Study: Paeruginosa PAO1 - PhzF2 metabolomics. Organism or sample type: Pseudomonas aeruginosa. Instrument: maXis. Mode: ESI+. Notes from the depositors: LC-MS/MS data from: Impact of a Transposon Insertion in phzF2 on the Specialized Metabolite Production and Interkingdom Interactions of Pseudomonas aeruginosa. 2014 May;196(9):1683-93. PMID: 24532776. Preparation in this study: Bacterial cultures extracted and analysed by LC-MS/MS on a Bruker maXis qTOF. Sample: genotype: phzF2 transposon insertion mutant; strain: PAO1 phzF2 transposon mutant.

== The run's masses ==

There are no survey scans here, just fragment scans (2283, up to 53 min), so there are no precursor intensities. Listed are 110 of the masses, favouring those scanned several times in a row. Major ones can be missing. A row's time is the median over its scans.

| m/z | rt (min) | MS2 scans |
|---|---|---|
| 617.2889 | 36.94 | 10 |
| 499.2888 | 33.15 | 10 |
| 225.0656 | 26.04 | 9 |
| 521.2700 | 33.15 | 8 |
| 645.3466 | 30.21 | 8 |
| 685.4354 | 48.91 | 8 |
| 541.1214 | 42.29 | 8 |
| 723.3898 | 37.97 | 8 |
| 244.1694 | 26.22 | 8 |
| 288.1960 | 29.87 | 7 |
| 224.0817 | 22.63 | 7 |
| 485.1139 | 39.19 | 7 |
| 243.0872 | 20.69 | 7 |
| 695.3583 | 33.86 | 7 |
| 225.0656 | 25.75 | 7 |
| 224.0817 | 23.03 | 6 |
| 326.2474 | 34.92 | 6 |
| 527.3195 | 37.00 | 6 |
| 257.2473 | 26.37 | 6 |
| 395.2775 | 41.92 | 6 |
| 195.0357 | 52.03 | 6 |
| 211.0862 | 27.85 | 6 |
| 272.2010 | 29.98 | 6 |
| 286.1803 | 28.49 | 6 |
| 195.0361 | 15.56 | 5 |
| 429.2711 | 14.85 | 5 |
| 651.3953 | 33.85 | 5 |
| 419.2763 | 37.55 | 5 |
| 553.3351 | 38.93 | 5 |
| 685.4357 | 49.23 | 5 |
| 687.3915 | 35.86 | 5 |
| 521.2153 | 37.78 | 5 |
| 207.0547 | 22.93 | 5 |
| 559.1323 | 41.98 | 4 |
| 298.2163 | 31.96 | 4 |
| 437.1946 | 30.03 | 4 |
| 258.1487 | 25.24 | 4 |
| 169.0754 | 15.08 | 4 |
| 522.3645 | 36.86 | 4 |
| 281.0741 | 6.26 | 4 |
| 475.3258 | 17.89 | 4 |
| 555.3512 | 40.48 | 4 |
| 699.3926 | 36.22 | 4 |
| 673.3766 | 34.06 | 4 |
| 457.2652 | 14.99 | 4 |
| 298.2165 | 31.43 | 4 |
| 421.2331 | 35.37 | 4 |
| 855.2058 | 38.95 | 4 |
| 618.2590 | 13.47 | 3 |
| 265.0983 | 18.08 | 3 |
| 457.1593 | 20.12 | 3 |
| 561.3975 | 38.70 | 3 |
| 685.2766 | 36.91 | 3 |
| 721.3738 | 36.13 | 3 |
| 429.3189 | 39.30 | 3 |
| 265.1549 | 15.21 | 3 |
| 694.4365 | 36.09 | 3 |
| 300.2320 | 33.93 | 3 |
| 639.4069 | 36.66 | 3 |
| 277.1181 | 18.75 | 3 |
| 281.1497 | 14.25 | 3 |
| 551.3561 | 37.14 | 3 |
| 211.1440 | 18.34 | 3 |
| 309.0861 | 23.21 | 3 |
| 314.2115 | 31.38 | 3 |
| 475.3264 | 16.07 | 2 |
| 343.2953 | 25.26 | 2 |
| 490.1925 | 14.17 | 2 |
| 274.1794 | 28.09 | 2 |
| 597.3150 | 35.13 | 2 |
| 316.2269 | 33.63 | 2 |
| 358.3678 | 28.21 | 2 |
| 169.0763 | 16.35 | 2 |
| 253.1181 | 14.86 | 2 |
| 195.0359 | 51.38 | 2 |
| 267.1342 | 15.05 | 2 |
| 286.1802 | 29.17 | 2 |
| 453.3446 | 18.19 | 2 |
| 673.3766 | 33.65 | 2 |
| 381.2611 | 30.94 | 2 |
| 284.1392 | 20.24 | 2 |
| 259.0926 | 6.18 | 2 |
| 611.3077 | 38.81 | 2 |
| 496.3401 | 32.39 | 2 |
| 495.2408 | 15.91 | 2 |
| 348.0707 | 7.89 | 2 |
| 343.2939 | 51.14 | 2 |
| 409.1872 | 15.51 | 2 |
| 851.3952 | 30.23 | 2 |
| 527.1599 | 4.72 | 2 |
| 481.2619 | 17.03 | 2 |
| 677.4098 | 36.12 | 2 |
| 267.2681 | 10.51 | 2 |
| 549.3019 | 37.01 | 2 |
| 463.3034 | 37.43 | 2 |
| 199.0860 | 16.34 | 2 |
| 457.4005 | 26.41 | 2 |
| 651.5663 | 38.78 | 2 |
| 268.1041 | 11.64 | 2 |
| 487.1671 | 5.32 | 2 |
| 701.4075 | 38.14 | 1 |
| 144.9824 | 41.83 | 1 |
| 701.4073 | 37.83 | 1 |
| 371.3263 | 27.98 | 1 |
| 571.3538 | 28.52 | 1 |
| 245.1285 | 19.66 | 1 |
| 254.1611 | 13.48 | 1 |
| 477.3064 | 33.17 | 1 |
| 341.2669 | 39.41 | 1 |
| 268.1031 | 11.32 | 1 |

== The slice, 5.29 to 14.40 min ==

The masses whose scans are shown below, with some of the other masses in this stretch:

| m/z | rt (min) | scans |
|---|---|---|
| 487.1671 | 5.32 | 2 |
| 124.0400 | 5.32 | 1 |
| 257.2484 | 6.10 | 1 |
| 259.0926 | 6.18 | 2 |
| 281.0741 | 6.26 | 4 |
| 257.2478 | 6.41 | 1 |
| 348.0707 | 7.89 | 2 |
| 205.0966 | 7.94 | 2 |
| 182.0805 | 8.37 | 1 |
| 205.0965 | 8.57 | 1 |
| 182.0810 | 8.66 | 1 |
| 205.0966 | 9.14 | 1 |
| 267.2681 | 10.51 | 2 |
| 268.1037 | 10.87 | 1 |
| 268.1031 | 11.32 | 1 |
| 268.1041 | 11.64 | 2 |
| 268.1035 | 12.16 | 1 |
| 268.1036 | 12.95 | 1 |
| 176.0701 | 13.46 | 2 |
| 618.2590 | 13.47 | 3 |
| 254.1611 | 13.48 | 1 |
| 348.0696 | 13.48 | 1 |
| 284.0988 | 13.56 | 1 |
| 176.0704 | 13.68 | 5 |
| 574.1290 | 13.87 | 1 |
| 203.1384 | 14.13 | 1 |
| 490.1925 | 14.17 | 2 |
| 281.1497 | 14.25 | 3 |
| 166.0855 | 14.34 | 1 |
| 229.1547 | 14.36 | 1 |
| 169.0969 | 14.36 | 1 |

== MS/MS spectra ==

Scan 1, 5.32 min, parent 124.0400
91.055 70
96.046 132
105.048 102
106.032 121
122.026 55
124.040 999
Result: C6H6NO2+; most likely C6H5NO2 as [M+H]+. No structure assigned.

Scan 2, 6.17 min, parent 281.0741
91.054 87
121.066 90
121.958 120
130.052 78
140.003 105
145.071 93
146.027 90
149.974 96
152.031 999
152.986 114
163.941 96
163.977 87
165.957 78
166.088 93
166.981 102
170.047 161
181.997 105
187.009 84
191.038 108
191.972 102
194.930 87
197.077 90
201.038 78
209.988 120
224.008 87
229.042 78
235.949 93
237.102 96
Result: Best ion formula, uncertain: C10H14N2NaO6+. This ion alone may not settle the call. Confidence 0.75.
Peak assignments:
- 229.042 C6H10N2NaO6+
- 166.088 C9H12NO2+
- 152.031 C5H7NNaO3+
- 121.066 C8H9O+
- 91.054 C7H7+

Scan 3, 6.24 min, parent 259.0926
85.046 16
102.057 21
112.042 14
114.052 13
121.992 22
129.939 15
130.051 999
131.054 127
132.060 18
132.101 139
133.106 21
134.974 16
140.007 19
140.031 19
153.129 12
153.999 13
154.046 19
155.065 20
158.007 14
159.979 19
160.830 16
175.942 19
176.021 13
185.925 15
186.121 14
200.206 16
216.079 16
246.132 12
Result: Best ion formula, uncertain: C10H15N2O6+. A better scan would help confirm this. Confidence 0.75.
Peak assignments:
- 130.051 C5H8NO3+

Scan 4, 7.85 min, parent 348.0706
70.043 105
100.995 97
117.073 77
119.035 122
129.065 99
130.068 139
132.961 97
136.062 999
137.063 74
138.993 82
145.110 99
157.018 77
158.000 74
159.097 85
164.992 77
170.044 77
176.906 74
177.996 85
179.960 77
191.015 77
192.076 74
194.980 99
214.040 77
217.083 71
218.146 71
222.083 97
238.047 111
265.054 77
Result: Best ion formula, uncertain: C10H15N5O7P+. Confidence 0.66.
Peak assignments:
- 194.980 C3H4N2O6P+
- 192.076 C9H10N3O2+
- 158.000 C5H5NO3P+
- 129.065 C5H9N2O2+

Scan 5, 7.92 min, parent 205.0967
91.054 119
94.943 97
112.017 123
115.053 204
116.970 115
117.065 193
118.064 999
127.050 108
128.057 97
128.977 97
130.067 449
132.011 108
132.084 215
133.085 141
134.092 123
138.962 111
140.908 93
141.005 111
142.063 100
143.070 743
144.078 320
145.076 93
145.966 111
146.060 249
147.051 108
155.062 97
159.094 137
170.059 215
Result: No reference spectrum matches. No confident formula. Neutral losses: H2O + NH3 to 170.059, C6H6 to 127.050.

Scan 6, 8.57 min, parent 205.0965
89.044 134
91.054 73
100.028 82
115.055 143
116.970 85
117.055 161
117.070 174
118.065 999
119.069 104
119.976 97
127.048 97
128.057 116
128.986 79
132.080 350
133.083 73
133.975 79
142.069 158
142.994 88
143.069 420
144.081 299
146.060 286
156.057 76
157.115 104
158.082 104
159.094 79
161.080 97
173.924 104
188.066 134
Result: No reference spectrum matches. No confident formula.

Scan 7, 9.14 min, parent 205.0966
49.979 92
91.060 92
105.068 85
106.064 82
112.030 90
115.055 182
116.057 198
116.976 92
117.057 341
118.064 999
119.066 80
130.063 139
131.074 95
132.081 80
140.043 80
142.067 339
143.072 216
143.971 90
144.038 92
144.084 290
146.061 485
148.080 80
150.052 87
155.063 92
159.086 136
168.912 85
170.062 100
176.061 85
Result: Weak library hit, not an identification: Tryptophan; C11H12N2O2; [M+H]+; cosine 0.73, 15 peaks. Formula candidates: C11H13N2O2+ 0.20. Neutral losses: C2H5NO2 to 130.063.

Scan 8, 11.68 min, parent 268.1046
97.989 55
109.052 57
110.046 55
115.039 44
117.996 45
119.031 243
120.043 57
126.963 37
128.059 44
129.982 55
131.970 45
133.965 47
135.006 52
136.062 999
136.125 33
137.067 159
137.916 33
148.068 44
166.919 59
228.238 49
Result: [M+H]+ of C10H13N5O4; best candidate, uncertain: Adenosine, Nc1ncnc2c1ncn2C1OC(CO)C(O)C1O. Confidence 0.58.
Candidates for C10H13N5O4 [M+H]+, with the chance of each:
- Adenosine, Nc1ncnc2c1ncn2C1OC(CO)C(O)C1O (58%)
- something else (42%)
Peak assignments:
- 136.062 C5H6N5+
- 115.039 C5H7O3+
- 97.989 C3NO3+

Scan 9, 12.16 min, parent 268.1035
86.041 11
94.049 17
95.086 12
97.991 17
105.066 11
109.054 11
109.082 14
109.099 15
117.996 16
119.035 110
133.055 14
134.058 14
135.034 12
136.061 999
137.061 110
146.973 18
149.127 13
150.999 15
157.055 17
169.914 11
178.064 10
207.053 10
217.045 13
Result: Likely Adenosine, Nc1ncnc2c1ncn2C1OC(CO)C(O)C1O or a close isomer (C10H13N5O4, [M+H]+). Confidence 0.71.
Candidates for C10H13N5O4 [M+H]+, with the chance of each:
- Adenosine, Nc1ncnc2c1ncn2C1OC(CO)C(O)C1O (37%)
- something else (63%)

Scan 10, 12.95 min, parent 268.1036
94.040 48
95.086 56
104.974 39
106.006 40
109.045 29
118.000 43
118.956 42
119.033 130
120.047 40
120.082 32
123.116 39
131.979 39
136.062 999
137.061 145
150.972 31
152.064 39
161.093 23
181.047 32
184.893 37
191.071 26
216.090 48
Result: [M+H]+ of C10H13N5O4; a weak lead is Adenosine, Nc1ncnc2c1ncn2C1OC(CO)C(O)C1O or something close to it. Confidence 0.59.
Candidates for C10H13N5O4 [M+H]+, with the chance of each:
- Adenosine, Nc1ncnc2c1ncn2C1OC(CO)C(O)C1O (37%)
- something else (63%)
Peak assignments:
- 136.062 C5H6N5+
- 95.086 C7H11+
- 94.040 C4H4N3+

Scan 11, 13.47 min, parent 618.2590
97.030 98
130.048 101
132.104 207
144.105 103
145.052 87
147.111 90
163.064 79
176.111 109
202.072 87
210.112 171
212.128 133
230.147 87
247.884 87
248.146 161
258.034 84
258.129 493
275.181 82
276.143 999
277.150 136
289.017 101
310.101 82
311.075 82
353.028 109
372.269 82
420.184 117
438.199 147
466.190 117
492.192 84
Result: Best ion formula, uncertain: C24H44NO17+. A better scan would help confirm this. Confidence 0.69.
Candidates, with the chance of each:
- CC(C)CC(N)C(=O)OCC1OC(OCC2OC(OC3(CO)OC(CO)C(O)C3O)C(O)C(O)C2O)C(O)C(O)C1O as [M+H]+ (7%)
- COC1C(CO)OC(OC2C(CO)OC(OC3C(CO)OC(O)C(O)C3OC(C)=O)C(O)C2O)C(OC(C)=O)C1C as [M+NH4]+ (3%)
- something else (90%)
Peak assignments:
- 492.192 C17H34NO15+
- 466.190 C19H32NO12+
- 438.199 C18H32NO11+
- 311.075 C14H15O8+
- 276.143 C12H22NO6+
- 275.181 C21H23+
- 258.129 C19H16N+
- 248.146 C18H18N+
- 212.128 C11H18NO3+
- 210.112 C11H16NO3+
- 202.072 C8H12NO5+
- 97.030 C5H5O2+

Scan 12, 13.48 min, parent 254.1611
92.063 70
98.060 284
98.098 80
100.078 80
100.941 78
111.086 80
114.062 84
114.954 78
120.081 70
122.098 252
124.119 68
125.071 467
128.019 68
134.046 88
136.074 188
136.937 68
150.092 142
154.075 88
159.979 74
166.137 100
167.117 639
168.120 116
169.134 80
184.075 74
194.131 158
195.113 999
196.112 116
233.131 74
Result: Best ion formula, uncertain: C11H20N5O2+. A better scan would help confirm this. Confidence 0.55.
Candidates for C11H19N5O2 [M+H]+, with the chance of each:
- Verpacamide A, NC(N)=NCCCC1NC(=O)C2CCCN2C1=O (21%)
- something else (79%)
Peak assignments:
- 195.113 C10H15N2O2+
- 194.131 C10H16N3O+
- 169.134 C9H17N2O+
- 150.092 C9H12NO+
- 134.046 C5H4N5+
- 125.071 C6H9N2O+
- 120.081 C8H10N+
- 98.098 C6H12N+
- 98.060 C5H8NO+

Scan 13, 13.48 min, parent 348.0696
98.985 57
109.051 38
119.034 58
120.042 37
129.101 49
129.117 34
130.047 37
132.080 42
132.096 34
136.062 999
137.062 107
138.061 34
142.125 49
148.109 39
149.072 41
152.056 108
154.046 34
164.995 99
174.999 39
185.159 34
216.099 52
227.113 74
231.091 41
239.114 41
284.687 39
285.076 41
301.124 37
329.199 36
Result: C10H15N5O7P+; most likely C10H14N5O7P as [M+H]+. No structure assigned. A better scan would help confirm this. Confidence 0.74.
Candidates for C10H14N5O7P [M+H]+, with the chance of each:
- 2'-Adenylic acid, Nc1ncnc2c1ncn2C1OC(CO)C(O)C1OP(=O)(O)O (8%)
- 3'-AMP, Nc1ncnc2c1ncn2C1OC(CO)C(OP(=O)(O)O)C1O (3%)
- 7-(5-O-phosphono-ribofuranosyl)-7H-purin-2-amine, N=c1nc2ncn(C3OC(COP(=O)(O)O)C(O)C3O)c2c[nH]1 (3%)
- something else (86%)
Peak assignments:
- 227.113 C9H15N4O3+

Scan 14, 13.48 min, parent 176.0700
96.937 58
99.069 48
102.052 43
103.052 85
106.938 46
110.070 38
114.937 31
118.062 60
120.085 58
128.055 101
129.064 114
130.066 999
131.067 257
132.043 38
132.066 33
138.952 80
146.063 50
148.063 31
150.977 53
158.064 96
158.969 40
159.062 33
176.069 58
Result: C10H10NO2+; most likely C10H9NO2 as [M+H]+. No structure assigned. A better scan would help confirm this. Confidence 0.77.
Peak assignments:
- 176.069 C10H10NO2+ precursor
- 130.066 C9H8N+

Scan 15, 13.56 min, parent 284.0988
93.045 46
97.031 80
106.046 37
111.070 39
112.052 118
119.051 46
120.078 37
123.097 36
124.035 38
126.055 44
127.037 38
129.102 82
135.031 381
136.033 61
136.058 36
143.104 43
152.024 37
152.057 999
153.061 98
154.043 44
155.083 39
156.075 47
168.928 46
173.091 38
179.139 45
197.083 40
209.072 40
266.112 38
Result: C10H14N5O5+; most likely C10H13N5O5 as [M+H]+. No structure assigned. Confidence 0.84. Class: Purine nucleosides.
Candidates for C10H13N5O5 [M+H]+, with the chance of each:
- Guanosine, Nc1nc2c(ncn2C2OC(CO)C(O)C2O)c(=O)[nH]1 (10%)
- something else (90%)
Peak assignments:
- 156.075 C6H10N3O2+
- 152.057 C5H6N5O+
- 135.031 C5H3N4O+
- 126.055 C6H8NO2+
- 93.045 C5H5N2+

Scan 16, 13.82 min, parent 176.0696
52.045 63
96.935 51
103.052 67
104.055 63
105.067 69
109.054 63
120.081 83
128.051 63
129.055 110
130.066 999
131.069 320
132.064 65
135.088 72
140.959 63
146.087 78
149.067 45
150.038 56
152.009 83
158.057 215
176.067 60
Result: C10H10NO2+; most likely C10H9NO2 as [M+H]+. No structure assigned. Confidence 0.75.
Candidates for C10H9NO2 [M+H]+, with the chance of each:
- Indole-3-acetic acid, O=C(O)Cc1c[nH]c2ccccc12 (15%)
- Indole-2-acetic acid, O=C(O)Cc1cc2ccccc2[nH]1 (12%)
- something else (73%)
Peak assignments:
- 130.066 C9H8N+
- 128.051 C9H6N+
- 120.081 C8H10N+

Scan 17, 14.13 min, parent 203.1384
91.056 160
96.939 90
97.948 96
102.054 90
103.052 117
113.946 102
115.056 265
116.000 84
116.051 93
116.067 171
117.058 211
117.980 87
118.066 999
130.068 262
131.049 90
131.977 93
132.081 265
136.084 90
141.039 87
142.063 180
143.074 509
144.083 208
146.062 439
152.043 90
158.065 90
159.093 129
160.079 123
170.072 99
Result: [M+H]+ of C9H18N2O3; a weak lead is Ala-Leu, CC(C)CC(NC(=O)C(C)N)C(=O)O or something close to it. Much of the strong signal is not assigned to this ion.

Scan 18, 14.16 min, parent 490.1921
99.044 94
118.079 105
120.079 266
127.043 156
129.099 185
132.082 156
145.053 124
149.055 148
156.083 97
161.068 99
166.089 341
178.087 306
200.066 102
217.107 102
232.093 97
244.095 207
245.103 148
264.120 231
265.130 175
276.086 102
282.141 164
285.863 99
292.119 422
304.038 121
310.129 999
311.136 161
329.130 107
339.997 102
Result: Best ion formula, uncertain: C21H32NO12+. Confidence 0.79.
Peak assignments:
- 310.129 C15H20NO6+
- 292.119 C15H18NO5+
- 265.130 C11H21O7+
- 245.103 C11H17O6+
- 217.107 C10H17O5+
- 178.087 C10H12NO2+
- 132.082 C9H10N+
- 99.044 C5H7O2+

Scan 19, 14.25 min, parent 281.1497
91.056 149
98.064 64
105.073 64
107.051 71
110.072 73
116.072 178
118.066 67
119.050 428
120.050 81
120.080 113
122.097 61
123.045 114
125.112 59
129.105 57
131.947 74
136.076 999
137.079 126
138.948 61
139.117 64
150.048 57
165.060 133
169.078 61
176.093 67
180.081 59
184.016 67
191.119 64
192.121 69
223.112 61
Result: Best ion formula, uncertain: C14H21N2O4+. Confidence 0.52. Class: Carboxylic acids and derivatives.
Peak assignments:
- 191.119 C11H15N2O+
- 180.081 C13H10N+
- 176.093 C7H14NO4+
- 136.076 C8H10NO+
- 123.045 C7H7O2+
- 122.097 C8H12N+
- 120.080 C8H10N+
- 119.050 C8H7O+
- 118.066 C8H8N+
- 107.051 C7H7O+
- 91.056 C7H7+

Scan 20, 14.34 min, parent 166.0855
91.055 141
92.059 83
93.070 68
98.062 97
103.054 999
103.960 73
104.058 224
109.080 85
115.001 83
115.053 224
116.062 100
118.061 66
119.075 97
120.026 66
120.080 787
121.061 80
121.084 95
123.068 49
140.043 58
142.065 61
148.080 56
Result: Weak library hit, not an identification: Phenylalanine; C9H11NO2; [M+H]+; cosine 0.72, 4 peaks. No confident formula. Neutral losses: CH2O2 to 120.080.

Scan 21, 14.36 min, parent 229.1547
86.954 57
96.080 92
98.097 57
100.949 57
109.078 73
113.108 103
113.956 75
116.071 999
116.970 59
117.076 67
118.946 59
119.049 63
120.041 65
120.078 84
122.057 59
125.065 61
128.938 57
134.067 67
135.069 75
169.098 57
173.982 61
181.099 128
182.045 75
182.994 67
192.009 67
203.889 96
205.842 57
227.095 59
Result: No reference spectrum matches. Formula candidates: C11H21N2O3+ 0.14.

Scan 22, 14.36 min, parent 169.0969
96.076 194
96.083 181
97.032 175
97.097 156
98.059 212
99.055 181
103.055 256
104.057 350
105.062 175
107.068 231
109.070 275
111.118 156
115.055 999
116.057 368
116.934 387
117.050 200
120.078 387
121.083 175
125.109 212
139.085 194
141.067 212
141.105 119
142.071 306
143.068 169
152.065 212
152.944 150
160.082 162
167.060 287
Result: Best ion formula, uncertain: C8H13N2O2+. The call may need more than this one scan.

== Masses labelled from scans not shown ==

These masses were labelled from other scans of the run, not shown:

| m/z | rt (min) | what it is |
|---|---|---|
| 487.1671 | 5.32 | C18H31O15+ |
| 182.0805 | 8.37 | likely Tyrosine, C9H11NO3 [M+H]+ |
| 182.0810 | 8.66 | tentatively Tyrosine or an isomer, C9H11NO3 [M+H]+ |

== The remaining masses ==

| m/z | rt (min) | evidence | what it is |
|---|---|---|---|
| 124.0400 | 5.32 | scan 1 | probably C6H5NO2 [M+H]+ |
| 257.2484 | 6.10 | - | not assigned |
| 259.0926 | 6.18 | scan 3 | tentatively C10H15N2O6+ |
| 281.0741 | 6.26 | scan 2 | tentatively C10H14N2NaO6+ |
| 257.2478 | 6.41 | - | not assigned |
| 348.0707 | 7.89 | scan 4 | tentatively C10H15N5O7P+ |
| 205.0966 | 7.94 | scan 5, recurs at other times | not assigned (perhaps background, or a peak's tail) |
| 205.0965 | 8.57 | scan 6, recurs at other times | not assigned (perhaps background, or a peak's tail) |
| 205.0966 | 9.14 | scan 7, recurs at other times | not assigned (perhaps background, or a peak's tail) |
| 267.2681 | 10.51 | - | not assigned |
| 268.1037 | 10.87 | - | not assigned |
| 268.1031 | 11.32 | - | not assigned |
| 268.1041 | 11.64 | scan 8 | tentatively Adenosine, C10H13N5O4 [M+H]+ |
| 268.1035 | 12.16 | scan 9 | likely Adenosine or an isomer, C10H13N5O4 [M+H]+ |
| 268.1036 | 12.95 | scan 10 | tentatively Adenosine or an isomer, C10H13N5O4 [M+H]+ |
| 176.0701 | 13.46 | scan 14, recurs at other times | probably C10H9NO2 [M+H]+ (perhaps background, or a peak's tail) |
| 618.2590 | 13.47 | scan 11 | tentatively C24H44NO17+ |
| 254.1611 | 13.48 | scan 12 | tentatively C11H20N5O2+ |
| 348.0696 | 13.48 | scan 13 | probably C10H14N5O7P [M+H]+ |
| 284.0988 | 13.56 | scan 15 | probably C10H13N5O5 [M+H]+ |
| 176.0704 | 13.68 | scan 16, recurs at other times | probably C10H9NO2 [M+H]+ (perhaps background, or a peak's tail) |
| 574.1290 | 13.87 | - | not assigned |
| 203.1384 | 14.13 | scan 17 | tentatively Ala-Leu or an isomer, C9H18N2O3 [M+H]+ (the spectrum may be mixed) |
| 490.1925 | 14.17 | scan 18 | tentatively C21H32NO12+ |
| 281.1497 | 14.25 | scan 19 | tentatively C14H21N2O4+ |
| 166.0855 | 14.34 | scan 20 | not assigned |
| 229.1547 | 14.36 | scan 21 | not assigned |
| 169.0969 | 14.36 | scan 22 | tentatively C8H13N2O2+ |